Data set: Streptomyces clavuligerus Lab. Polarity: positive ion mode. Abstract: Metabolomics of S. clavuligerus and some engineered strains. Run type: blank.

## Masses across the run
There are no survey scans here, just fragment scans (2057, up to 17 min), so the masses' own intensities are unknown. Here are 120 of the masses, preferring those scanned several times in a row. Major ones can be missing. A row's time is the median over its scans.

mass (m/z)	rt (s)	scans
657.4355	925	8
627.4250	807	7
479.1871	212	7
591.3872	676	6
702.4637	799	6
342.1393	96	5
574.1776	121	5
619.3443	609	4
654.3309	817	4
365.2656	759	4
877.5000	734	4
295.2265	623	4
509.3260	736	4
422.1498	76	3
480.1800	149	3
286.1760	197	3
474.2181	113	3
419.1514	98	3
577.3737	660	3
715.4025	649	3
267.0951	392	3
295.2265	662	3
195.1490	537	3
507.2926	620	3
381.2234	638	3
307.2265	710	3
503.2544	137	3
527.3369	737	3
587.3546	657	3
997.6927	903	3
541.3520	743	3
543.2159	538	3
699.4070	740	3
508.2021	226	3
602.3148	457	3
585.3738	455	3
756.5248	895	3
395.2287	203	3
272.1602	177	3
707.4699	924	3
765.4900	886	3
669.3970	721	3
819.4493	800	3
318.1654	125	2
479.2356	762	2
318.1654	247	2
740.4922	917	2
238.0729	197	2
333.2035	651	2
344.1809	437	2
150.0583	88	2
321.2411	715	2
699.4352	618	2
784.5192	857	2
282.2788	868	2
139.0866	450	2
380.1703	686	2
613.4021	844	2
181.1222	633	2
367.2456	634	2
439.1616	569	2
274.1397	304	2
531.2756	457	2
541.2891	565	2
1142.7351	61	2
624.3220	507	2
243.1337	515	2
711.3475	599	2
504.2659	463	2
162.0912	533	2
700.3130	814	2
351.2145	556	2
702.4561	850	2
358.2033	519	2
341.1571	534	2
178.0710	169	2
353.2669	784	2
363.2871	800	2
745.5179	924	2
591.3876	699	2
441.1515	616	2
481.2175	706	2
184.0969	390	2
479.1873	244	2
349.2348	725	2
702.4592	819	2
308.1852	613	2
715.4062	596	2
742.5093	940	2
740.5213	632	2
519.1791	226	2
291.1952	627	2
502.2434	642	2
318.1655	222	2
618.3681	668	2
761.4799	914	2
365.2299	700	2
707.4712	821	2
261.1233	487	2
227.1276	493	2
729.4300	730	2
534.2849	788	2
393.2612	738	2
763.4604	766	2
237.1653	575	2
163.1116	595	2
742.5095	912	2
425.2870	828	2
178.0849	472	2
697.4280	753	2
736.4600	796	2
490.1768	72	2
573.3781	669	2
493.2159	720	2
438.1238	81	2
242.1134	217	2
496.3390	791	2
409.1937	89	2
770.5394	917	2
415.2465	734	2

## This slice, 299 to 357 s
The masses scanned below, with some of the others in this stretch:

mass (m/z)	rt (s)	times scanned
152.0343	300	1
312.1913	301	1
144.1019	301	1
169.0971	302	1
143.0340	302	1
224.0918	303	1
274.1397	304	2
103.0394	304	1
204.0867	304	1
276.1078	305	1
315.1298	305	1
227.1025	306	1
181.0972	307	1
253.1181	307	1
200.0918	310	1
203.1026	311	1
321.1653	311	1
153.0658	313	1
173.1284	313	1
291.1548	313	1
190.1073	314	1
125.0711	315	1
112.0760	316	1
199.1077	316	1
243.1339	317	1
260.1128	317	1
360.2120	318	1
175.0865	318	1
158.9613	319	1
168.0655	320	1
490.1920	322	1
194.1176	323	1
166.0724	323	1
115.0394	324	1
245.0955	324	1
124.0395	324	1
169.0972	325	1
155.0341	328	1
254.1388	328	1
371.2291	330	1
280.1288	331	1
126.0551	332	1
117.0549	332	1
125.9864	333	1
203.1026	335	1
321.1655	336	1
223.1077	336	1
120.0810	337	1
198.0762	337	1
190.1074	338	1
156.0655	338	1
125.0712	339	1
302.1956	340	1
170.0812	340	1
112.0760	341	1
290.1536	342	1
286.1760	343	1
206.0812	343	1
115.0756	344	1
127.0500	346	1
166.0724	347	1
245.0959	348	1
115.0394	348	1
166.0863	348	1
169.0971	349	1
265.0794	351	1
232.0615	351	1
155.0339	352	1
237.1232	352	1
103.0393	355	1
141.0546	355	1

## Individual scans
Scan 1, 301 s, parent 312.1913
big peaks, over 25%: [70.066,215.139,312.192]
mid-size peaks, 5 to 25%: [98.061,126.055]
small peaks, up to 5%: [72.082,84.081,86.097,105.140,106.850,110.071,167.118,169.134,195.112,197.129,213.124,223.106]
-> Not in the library, but it fragments like prolylprolyllysine (NCCCCC(NC(=O)C1CCCN1C(=O)C1CCCN1)C(=O)O) offset by -29.0265 = -CH3N. So [M+H]+ of C15H25N3O4. The formula is firmer than the structure.
Peak formulas, by exact mass: 70.066 = C4H8N+ | 84.081 = C5H10N+ | 86.097 = C5H12N+ | 98.061 = C5H8NO+ | 110.071 = C5H8N3+ | 126.055 = C6H8NO2+ | 167.118 = C9H15N2O+ | 197.129 = C10H17N2O2+ | 213.124 = C10H17N2O3+ | 215.139 = C10H19N2O3+ | 312.192 = C15H26N3O4+ precursor

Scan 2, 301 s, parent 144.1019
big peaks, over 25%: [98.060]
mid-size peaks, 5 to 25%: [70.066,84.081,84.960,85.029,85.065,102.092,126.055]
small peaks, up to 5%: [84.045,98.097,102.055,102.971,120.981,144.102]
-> Ion formula C7H14NO2+; adduct and structure open. Estimated probability 1.00.
Peak formulas, by exact mass: 70.066 = C4H8N+ | 84.045 = C4H6NO+ | 84.081 = C5H10N+ | 85.029 = C4H5O2+ | 85.065 = C5H9O+ | 98.060 = C5H8NO+ | 102.092 = C5H12NO+ | 144.102 = C7H14NO2+ precursor

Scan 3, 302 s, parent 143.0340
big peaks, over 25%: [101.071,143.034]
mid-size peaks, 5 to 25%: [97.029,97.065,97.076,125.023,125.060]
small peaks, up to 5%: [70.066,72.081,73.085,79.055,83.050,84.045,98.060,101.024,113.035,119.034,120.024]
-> Tentative composition C6H7O4+.

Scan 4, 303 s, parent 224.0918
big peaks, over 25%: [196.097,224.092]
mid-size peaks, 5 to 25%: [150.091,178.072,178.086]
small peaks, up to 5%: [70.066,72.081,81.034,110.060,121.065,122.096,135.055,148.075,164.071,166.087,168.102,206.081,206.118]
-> Ion formula C11H14NO4+; adduct and structure open. Estimated probability 0.99.
Peak formulas, by exact mass: 70.066 = C4H8N+ | 72.081 = C4H10N+ | 81.034 = C5H5O+ | 121.065 = C8H9O+ | 122.096 = C8H12N+ | 150.091 = C9H12NO+ | 164.071 = C9H10NO2+ | 166.087 = C9H12NO2+ | 168.102 = C9H14NO2+ | 178.086 = C10H12NO2+ | 196.097 = C10H14NO3+ | 206.081 = C11H12NO3+ | 224.092 = C11H14NO4+ precursor

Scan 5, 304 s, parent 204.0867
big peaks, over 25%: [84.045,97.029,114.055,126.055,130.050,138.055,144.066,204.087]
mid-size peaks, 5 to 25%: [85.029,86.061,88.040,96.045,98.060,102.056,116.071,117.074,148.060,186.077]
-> C8H14NO5+; most likely C8H13NO5 as [M+H]+. No structure assigned. Estimated probability 0.84.
Peak formulas, by exact mass: 84.045 = C4H6NO+ | 85.029 = C4H5O2+ | 86.061 = C4H8NO+ | 88.040 = C3H6NO2+ | 96.045 = C5H6NO+ | 97.029 = C5H5O2+ | 98.060 = C5H8NO+ | 102.056 = C4H8NO2+ | 114.055 = C5H8NO2+ | 116.071 = C5H10NO2+ | 126.055 = C6H8NO2+ | 130.050 = C5H8NO3+ | 138.055 = C7H8NO2+ | 144.066 = C6H10NO3+ | 148.060 = C5H10NO4+ | 186.077 = C8H12NO4+ | 204.087 = C8H14NO5+ precursor

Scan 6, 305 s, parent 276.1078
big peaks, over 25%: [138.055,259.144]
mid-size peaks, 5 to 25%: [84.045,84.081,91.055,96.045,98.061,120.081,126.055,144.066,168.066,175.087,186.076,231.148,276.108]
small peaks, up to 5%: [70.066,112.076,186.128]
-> [M+H-H2O]+ of C11H19NO8; probably N-Acetylmuramic Acid, CC(=O)NC1C(O)OC(CO)C(O)C1OC(C)C(=O)O or a near isomer. Estimated probability 0.78. Class: Organooxygen compounds.
Candidates, with the chance of each: 0.37 N-Acetylmuramic Acid, CC(=O)NC1C(O)OC(CO)C(O)C1OC(C)C(=O)O as [M+H-H2O]+ | 0.13 CC(O)=NC1C2OCC(O2)C(O)C1OC(C)C(=O)O as [M+H]+ | 0.50 something else
Peak formulas, by exact mass: 84.045 = C4H6NO+ | 84.081 = C5H10N+ | 91.055 = C7H7+ | 96.045 = C5H6NO+ | 98.061 = C5H8NO+ | 120.081 = C8H10N+ | 126.055 = C6H8NO2+ | 138.055 = C7H8NO2+ | 144.066 = C6H10NO3+ | 168.066 = C8H10NO3+ | 186.076 = C8H12NO4+ | 276.108 = C11H18NO7+ precursor

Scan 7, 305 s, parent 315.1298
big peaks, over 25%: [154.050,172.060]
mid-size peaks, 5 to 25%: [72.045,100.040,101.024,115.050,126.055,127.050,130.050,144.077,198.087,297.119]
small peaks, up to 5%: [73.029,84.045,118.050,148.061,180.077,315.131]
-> C12H19N4O6+; most likely C12H18N4O6 as [M+H]+. No structure assigned. Estimated probability 0.89.
Peak formulas, by exact mass: 72.045 = C3H6NO+ | 100.040 = C4H6NO2+ | 101.024 = C4H5O3+ | 115.050 = C4H7N2O2+ | 126.055 = C6H8NO2+ | 127.050 = C5H7N2O2+ | 130.050 = C5H8NO3+ | 144.077 = C5H10N3O2+ | 154.050 = C7H8NO3+ | 172.060 = C7H10NO4+ | 198.087 = C8H12N3O3+ | 297.119 = C12H17N4O5+ | 315.131 = C12H19N4O6+ precursor

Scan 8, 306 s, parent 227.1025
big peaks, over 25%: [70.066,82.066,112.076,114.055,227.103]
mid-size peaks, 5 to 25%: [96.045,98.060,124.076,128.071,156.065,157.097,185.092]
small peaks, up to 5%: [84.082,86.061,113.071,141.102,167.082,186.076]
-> Ion formula C10H15N2O4+; adduct and structure open. Estimated probability 0.99. Class: Carboxylic acids and derivatives.
Peak formulas, by exact mass: 70.066 = C4H8N+ | 82.066 = C5H8N+ | 84.082 = C5H10N+ | 96.045 = C5H6NO+ | 98.060 = C5H8NO+ | 112.076 = C6H10NO+ | 113.071 = C5H9N2O+ | 114.055 = C5H8NO2+ | 124.076 = C7H10NO+ | 128.071 = C6H10NO2+ | 141.102 = C7H13N2O+ | 156.065 = C7H10NO3+ | 157.097 = C7H13N2O2+ | 185.092 = C8H13N2O3+ | 186.076 = C8H12NO4+ | 227.103 = C10H15N2O4+ precursor

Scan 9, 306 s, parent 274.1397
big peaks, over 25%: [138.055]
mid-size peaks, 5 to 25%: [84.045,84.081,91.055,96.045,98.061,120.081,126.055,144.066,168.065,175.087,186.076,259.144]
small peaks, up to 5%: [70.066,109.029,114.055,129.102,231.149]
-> C11H20N3O5+; most likely C11H19N3O5 as [M+H]+. No structure assigned. This scan alone may not settle the call. Estimated probability 0.91.
Candidates for C11H19N3O5 [M+H]+, with the chance of each: 0.12 CNC(=O)CCC(NC(=O)CCNC(C)=O)C(=O)O (in silico) | 0.10 CC(=O)NC(C)C(=O)NC(C)C(=O)NC(C)C(=O)O | 0.78 something else
Peak formulas, by exact mass: 84.045 = C4H6NO+ | 84.081 = C5H10N+ | 91.055 = C7H7+ | 96.045 = C5H6NO+ | 98.061 = C5H8NO+ | 120.081 = C8H10N+ | 126.055 = C6H8NO2+ | 138.055 = C7H8NO2+ | 144.066 = C6H10NO3+ | 168.065 = C8H10NO3+ | 175.087 = C10H11N2O+ | 186.076 = C8H12NO4+

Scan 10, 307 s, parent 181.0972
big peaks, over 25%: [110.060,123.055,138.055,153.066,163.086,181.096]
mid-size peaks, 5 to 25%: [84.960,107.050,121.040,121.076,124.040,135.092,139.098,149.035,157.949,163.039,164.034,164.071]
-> Ion formula C9H13N2O2+; adduct and structure open. Estimated probability 0.99.
Peak formulas, by exact mass: 107.050 = C7H7O+ | 110.060 = C6H8NO+ | 121.040 = C6H5N2O+ | 121.076 = C7H9N2+ | 123.055 = C6H7N2O+ | 124.040 = C6H6NO2+ | 135.092 = C8H11N2+ | 138.055 = C7H8NO2+ | 153.066 = C7H9N2O2+ | 163.086 = C9H11N2O+ | 164.071 = C9H10NO2+ | 181.096 = C9H13N2O2+ precursor

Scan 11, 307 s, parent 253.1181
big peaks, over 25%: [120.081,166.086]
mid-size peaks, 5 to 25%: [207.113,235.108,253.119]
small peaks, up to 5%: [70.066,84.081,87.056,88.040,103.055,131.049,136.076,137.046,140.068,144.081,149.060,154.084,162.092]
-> [M+H]+ of C12H16N2O4. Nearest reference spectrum Ser-phe, OCC(N)C(=O)NC(Cc1ccccc1)C(=O)O; the fit is partial, so an isomer is as likely.
Peak formulas, by exact mass: 70.066 = C4H8N+ | 84.081 = C5H10N+ | 87.056 = C3H7N2O+ | 88.040 = C3H6NO2+ | 120.081 = C8H10N+ | 131.049 = C9H7O+ | 136.076 = C8H10NO+ | 144.081 = C10H10N+ | 149.060 = C9H9O2+ | 162.092 = C10H12NO+ | 166.086 = C9H12NO2+ | 207.113 = C11H15N2O2+ | 235.108 = C12H15N2O3+ | 253.119 = C12H17N2O4+ precursor

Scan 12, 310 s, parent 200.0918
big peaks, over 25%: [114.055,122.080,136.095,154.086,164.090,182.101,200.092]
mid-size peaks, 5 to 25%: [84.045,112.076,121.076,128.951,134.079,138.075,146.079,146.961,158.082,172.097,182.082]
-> C9H14NO4+; most likely C9H13NO4 as [M+H]+. No structure assigned.

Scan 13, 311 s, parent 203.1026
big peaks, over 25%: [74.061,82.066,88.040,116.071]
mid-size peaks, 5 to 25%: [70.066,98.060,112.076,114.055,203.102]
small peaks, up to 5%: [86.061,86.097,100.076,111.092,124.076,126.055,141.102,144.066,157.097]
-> Ion formula C8H15N2O4+; adduct and structure open. Estimated probability 0.98.
Peak formulas, by exact mass: 70.066 = C4H8N+ | 74.061 = C3H8NO+ | 82.066 = C5H8N+ | 86.061 = C4H8NO+ | 88.040 = C3H6NO2+ | 98.060 = C5H8NO+ | 112.076 = C6H10NO+ | 114.055 = C5H8NO2+ | 116.071 = C5H10NO2+ | 144.066 = C6H10NO3+ | 203.102 = C8H15N2O4+ precursor

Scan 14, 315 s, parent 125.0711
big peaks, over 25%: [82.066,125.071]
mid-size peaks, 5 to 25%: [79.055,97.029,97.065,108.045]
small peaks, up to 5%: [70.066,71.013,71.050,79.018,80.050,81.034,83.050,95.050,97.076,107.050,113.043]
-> C6H9N2O+; most likely C6H8N2O as [M+H]+. No structure assigned. Estimated probability 0.86.
Peak formulas, by exact mass: 82.066 = C5H8N+ | 108.045 = C6H6NO+ | 125.071 = C6H9N2O+ precursor

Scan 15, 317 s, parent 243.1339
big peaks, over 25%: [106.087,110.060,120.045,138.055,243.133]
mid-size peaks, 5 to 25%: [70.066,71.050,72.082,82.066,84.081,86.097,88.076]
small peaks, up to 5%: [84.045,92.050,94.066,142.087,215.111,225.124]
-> C11H19N2O4+; most likely C11H18N2O4 as [M+H]+. No structure assigned. Estimated probability 0.74.
Peak formulas, by exact mass: 70.066 = C4H8N+ | 71.050 = C4H7O+ | 72.082 = C4H10N+ | 82.066 = C5H8N+ | 84.081 = C5H10N+ | 86.097 = C5H12N+ | 88.076 = C4H10NO+ | 106.087 = C4H12NO2+ | 110.060 = C6H8NO+ | 120.045 = C7H6NO+ | 138.055 = C7H8NO2+ | 243.133 = C11H19N2O4+ precursor

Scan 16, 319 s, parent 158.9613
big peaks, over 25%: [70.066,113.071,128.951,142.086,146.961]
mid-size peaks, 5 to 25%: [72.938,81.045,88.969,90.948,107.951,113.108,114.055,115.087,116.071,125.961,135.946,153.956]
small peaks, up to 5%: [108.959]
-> Likely salt cluster ion. Estimated probability 0.96.

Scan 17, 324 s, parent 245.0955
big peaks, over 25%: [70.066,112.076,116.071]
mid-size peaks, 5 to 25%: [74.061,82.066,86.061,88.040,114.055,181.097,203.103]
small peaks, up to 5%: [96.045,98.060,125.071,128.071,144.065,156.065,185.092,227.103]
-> Tentative composition C10H17N2O3S+. Estimated probability 0.76. Class: Carboxylic acids and derivatives.
Candidates for C10H16N2O3S [M+H]+, with the chance of each: 0.13 Cyclo(L-Pro-OMet), C[S+]([O-])CCC1NC(=O)C2CCCN2C1=O | 0.87 something else
Peak formulas, by exact mass: 70.066 = C4H8N+ | 74.061 = C3H8NO+ | 82.066 = C5H8N+ | 86.061 = C4H8NO+ | 88.040 = C3H6NO2+ | 112.076 = C6H10NO+ | 114.055 = C5H8NO2+ | 116.071 = C5H10NO2+ | 181.097 = C9H13N2O2+

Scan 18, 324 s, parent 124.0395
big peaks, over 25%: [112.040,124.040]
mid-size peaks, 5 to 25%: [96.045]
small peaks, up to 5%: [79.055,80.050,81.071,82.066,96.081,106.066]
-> C6H6NO2+; most likely C6H5NO2 as [M+H]+. No structure assigned. Estimated probability 0.77.
Peak formulas, by exact mass: 80.050 = C5H6N+ | 96.045 = C5H6NO+ | 124.040 = C6H6NO2+ precursor

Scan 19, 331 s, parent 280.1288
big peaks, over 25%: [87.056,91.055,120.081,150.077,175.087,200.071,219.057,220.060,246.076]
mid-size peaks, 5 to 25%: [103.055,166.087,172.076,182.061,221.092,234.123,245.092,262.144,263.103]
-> [M+H]+ of C13H17N3O4; probably asparaginyl-phenylalanine, NC(=O)CC(N)C(=O)NC(Cc1ccccc1)C(=O)O or a near isomer. Estimated probability 0.88. Class: Carboxylic acids and derivatives.
Peak formulas, by exact mass: 87.056 = C3H7N2O+ | 91.055 = C7H7+ | 103.055 = C8H7+ | 120.081 = C8H10N+ | 166.087 = C9H12NO2+ | 172.076 = C11H10NO+ | 175.087 = C10H11N2O+ | 182.061 = C12H8NO+ | 200.071 = C12H10NO2+ | 220.060 = C11H10NO4+ | 221.092 = C11H13N2O3+ | 234.123 = C12H16N3O2+ | 245.092 = C13H13N2O3+ | 263.103 = C13H15N2O4+

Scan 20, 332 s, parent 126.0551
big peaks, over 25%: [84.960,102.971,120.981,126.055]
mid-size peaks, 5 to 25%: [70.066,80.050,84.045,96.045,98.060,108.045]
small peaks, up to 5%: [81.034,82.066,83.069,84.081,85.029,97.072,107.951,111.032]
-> C6H8NO2+; most likely C6H7NO2 as [M+H]+. No structure assigned. Much of the strong signal is not assigned to this ion.

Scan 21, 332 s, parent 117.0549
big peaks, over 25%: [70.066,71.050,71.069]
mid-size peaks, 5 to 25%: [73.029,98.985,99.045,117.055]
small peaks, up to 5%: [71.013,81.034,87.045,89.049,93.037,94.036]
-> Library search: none. No formula scored well. Neutral losses: H2O to 99.045, CH2O2 to 71.050. By mass alone: 99.045 C5H7O2+, 73.029 C3H5O2+, 71.050 C4H7O+.

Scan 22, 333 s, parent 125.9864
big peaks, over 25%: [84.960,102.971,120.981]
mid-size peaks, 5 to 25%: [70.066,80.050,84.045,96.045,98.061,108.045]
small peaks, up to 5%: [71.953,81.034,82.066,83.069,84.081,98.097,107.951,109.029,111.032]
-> Reads as calcium adduct ion (CaC3H4NO2+). Estimated probability 0.65.

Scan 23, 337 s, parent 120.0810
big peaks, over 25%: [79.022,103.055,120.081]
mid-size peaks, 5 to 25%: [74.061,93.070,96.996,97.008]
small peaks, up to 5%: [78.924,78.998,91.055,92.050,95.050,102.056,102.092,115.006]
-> Ion formula C8H10N+; adduct and structure open. May be an in-source fragment.

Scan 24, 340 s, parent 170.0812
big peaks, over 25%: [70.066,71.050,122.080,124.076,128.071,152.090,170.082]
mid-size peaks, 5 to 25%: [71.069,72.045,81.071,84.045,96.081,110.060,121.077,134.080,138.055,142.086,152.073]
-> Ion formula C8H12NO3+; adduct and structure open.

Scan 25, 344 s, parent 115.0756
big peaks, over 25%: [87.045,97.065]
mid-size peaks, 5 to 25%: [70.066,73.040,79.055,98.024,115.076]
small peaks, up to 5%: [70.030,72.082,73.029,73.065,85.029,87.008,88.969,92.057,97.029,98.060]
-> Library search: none. No formula scored well. Neutral losses: H2O to 97.065, C2H4 to 87.045. By mass alone: 97.065 C6H9O+, 87.045 C4H7O2+, 73.040 C2H5N2O+, 70.066 C4H8N+.

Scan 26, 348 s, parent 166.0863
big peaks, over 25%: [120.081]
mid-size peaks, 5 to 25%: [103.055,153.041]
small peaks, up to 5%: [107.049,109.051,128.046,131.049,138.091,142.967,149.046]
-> [M+H]+ of C9H11NO2; probably Phenylalanine, NC(Cc1ccccc1)C(=O)O or a near isomer. Estimated probability 0.73.
Candidates for C9H11NO2 [M+H]+, with the chance of each: 0.23 Phenylalanine, NC(Cc1ccccc1)C(=O)O | 0.77 something else
Peak formulas, by exact mass: 103.055 = C8H7+ | 120.081 = C8H10N+

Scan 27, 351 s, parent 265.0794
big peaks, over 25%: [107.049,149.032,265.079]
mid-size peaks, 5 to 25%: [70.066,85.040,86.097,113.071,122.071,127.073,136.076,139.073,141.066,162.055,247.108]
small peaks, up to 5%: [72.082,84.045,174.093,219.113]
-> [M+Na]+ of C10H14N2O5; probably Thymidine, Cc1cn(C2CC(O)C(CO)O2)c(=O)[nH]c1=O or a near isomer. Estimated probability 0.72.
Candidates for C10H14N2O5 [M+Na]+, with the chance of each: 0.35 Thymidine, Cc1cn(C2CC(O)C(CO)O2)c(=O)[nH]c1=O | 0.03 Cc1cn(C2OCC(O)C2CO)c(=O)nc1O | 0.62 something else
Peak formulas, by exact mass: 70.066 = C4H8N+ | 72.082 = C4H10N+ | 84.045 = C4H6NO+ | 85.040 = C3H5N2O+ | 86.097 = C5H12N+ | 107.049 = C7H7O+ | 113.071 = C5H9N2O+ | 136.076 = C8H10NO+ | 139.073 = C6H12NaO2+ | 141.066 = C6H9N2O2+ | 149.032 = C5H6N2NaO2+ | 162.055 = C9H8NO2+ | 265.079 = C10H14N2NaO5+ precursor

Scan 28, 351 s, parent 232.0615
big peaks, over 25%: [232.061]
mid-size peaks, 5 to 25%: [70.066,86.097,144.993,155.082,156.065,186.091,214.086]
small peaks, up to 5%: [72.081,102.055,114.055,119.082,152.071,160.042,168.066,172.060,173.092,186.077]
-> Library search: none. No formula scored well. By mass alone: 168.066 C8H10NO3+, 155.082 C7H11N2O2+, 152.071 C8H10NO2+.

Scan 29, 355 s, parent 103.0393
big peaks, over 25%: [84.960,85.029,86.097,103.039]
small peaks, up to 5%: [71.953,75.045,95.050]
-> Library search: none. No formula scored well. Neutral losses: H2O to 85.029. By mass alone: 85.029 C4H5O2+.

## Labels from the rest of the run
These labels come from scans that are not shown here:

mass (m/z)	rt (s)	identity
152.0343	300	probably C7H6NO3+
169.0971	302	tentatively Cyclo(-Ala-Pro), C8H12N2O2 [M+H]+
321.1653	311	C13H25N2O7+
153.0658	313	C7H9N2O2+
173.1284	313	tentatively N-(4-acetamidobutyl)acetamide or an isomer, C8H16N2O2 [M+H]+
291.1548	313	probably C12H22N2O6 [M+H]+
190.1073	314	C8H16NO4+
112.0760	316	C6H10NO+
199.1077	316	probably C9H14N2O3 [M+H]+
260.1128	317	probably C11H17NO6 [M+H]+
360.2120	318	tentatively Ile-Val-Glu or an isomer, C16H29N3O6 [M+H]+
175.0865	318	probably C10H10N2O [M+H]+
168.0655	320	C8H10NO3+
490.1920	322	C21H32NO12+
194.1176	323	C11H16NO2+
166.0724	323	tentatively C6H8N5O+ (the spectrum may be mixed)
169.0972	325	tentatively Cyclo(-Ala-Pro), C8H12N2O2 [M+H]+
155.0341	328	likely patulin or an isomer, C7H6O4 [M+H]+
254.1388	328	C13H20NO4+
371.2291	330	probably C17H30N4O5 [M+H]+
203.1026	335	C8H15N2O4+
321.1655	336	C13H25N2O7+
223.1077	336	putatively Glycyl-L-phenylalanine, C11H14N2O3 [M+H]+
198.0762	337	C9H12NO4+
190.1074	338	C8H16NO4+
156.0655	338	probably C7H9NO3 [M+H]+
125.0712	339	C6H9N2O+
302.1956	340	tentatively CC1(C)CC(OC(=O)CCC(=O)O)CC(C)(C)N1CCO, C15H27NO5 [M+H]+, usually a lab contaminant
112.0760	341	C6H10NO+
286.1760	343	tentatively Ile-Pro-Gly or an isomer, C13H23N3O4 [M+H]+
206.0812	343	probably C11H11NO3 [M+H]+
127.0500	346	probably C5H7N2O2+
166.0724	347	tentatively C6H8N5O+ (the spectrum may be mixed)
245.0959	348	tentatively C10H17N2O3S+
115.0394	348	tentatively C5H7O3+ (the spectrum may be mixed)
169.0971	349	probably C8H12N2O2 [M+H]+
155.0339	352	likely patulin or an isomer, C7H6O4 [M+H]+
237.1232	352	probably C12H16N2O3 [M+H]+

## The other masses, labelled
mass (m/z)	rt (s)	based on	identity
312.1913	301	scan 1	probably C15H25N3O4 [M+H]+
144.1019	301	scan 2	C7H14NO2+
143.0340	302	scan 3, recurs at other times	tentatively C6H7O4+ (perhaps background, or a peak's tail)
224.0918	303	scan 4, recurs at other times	C11H14NO4+ (perhaps background, or a peak's tail)
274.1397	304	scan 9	probably C11H19N3O5 [M+H]+
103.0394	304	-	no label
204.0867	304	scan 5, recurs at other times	probably C8H13NO5 [M+H]+ (perhaps background, or a peak's tail)
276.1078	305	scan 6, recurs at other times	likely N-Acetylmuramic Acid or an isomer, C11H19NO8 [M+H-H2O]+ (perhaps background, or a peak's tail)
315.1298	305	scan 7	probably C12H18N4O6 [M+H]+
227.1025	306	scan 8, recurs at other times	C10H15N2O4+ (perhaps background, or a peak's tail)
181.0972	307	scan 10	C9H13N2O2+
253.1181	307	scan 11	tentatively Ser-phe or an isomer, C12H16N2O4 [M+H]+
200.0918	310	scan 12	probably C9H13NO4 [M+H]+
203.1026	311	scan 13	C8H15N2O4+
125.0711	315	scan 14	probably C6H8N2O [M+H]+
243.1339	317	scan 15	probably C11H18N2O4 [M+H]+
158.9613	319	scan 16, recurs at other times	probably a salt cluster ion (perhaps background, or a peak's tail)
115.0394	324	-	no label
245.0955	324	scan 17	tentatively C10H17N2O3S+
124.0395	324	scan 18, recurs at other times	probably C6H5NO2 [M+H]+ (perhaps background, or a peak's tail)
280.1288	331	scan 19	likely asparaginyl-phenylalanine or an isomer, C13H17N3O4 [M+H]+
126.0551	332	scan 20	probably C6H7NO2 [M+H]+ (the spectrum may be mixed)
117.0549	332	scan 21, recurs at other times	no label (perhaps background, or a peak's tail)
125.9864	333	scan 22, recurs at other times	probably a calcium adduct ion (perhaps background, or a peak's tail)
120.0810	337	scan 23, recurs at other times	probably C8H10N+ (perhaps background, or a peak's tail)
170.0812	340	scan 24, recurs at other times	probably C8H12NO3+ (perhaps background, or a peak's tail)
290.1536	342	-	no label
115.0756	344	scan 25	no label
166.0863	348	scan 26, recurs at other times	likely Phenylalanine or an isomer, C9H11NO2 [M+H]+ (perhaps background, or a peak's tail)
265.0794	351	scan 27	likely Thymidine or an isomer, C10H14N2O5 [M+Na]+
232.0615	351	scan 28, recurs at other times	no label (perhaps background, or a peak's tail)
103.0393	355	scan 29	no label
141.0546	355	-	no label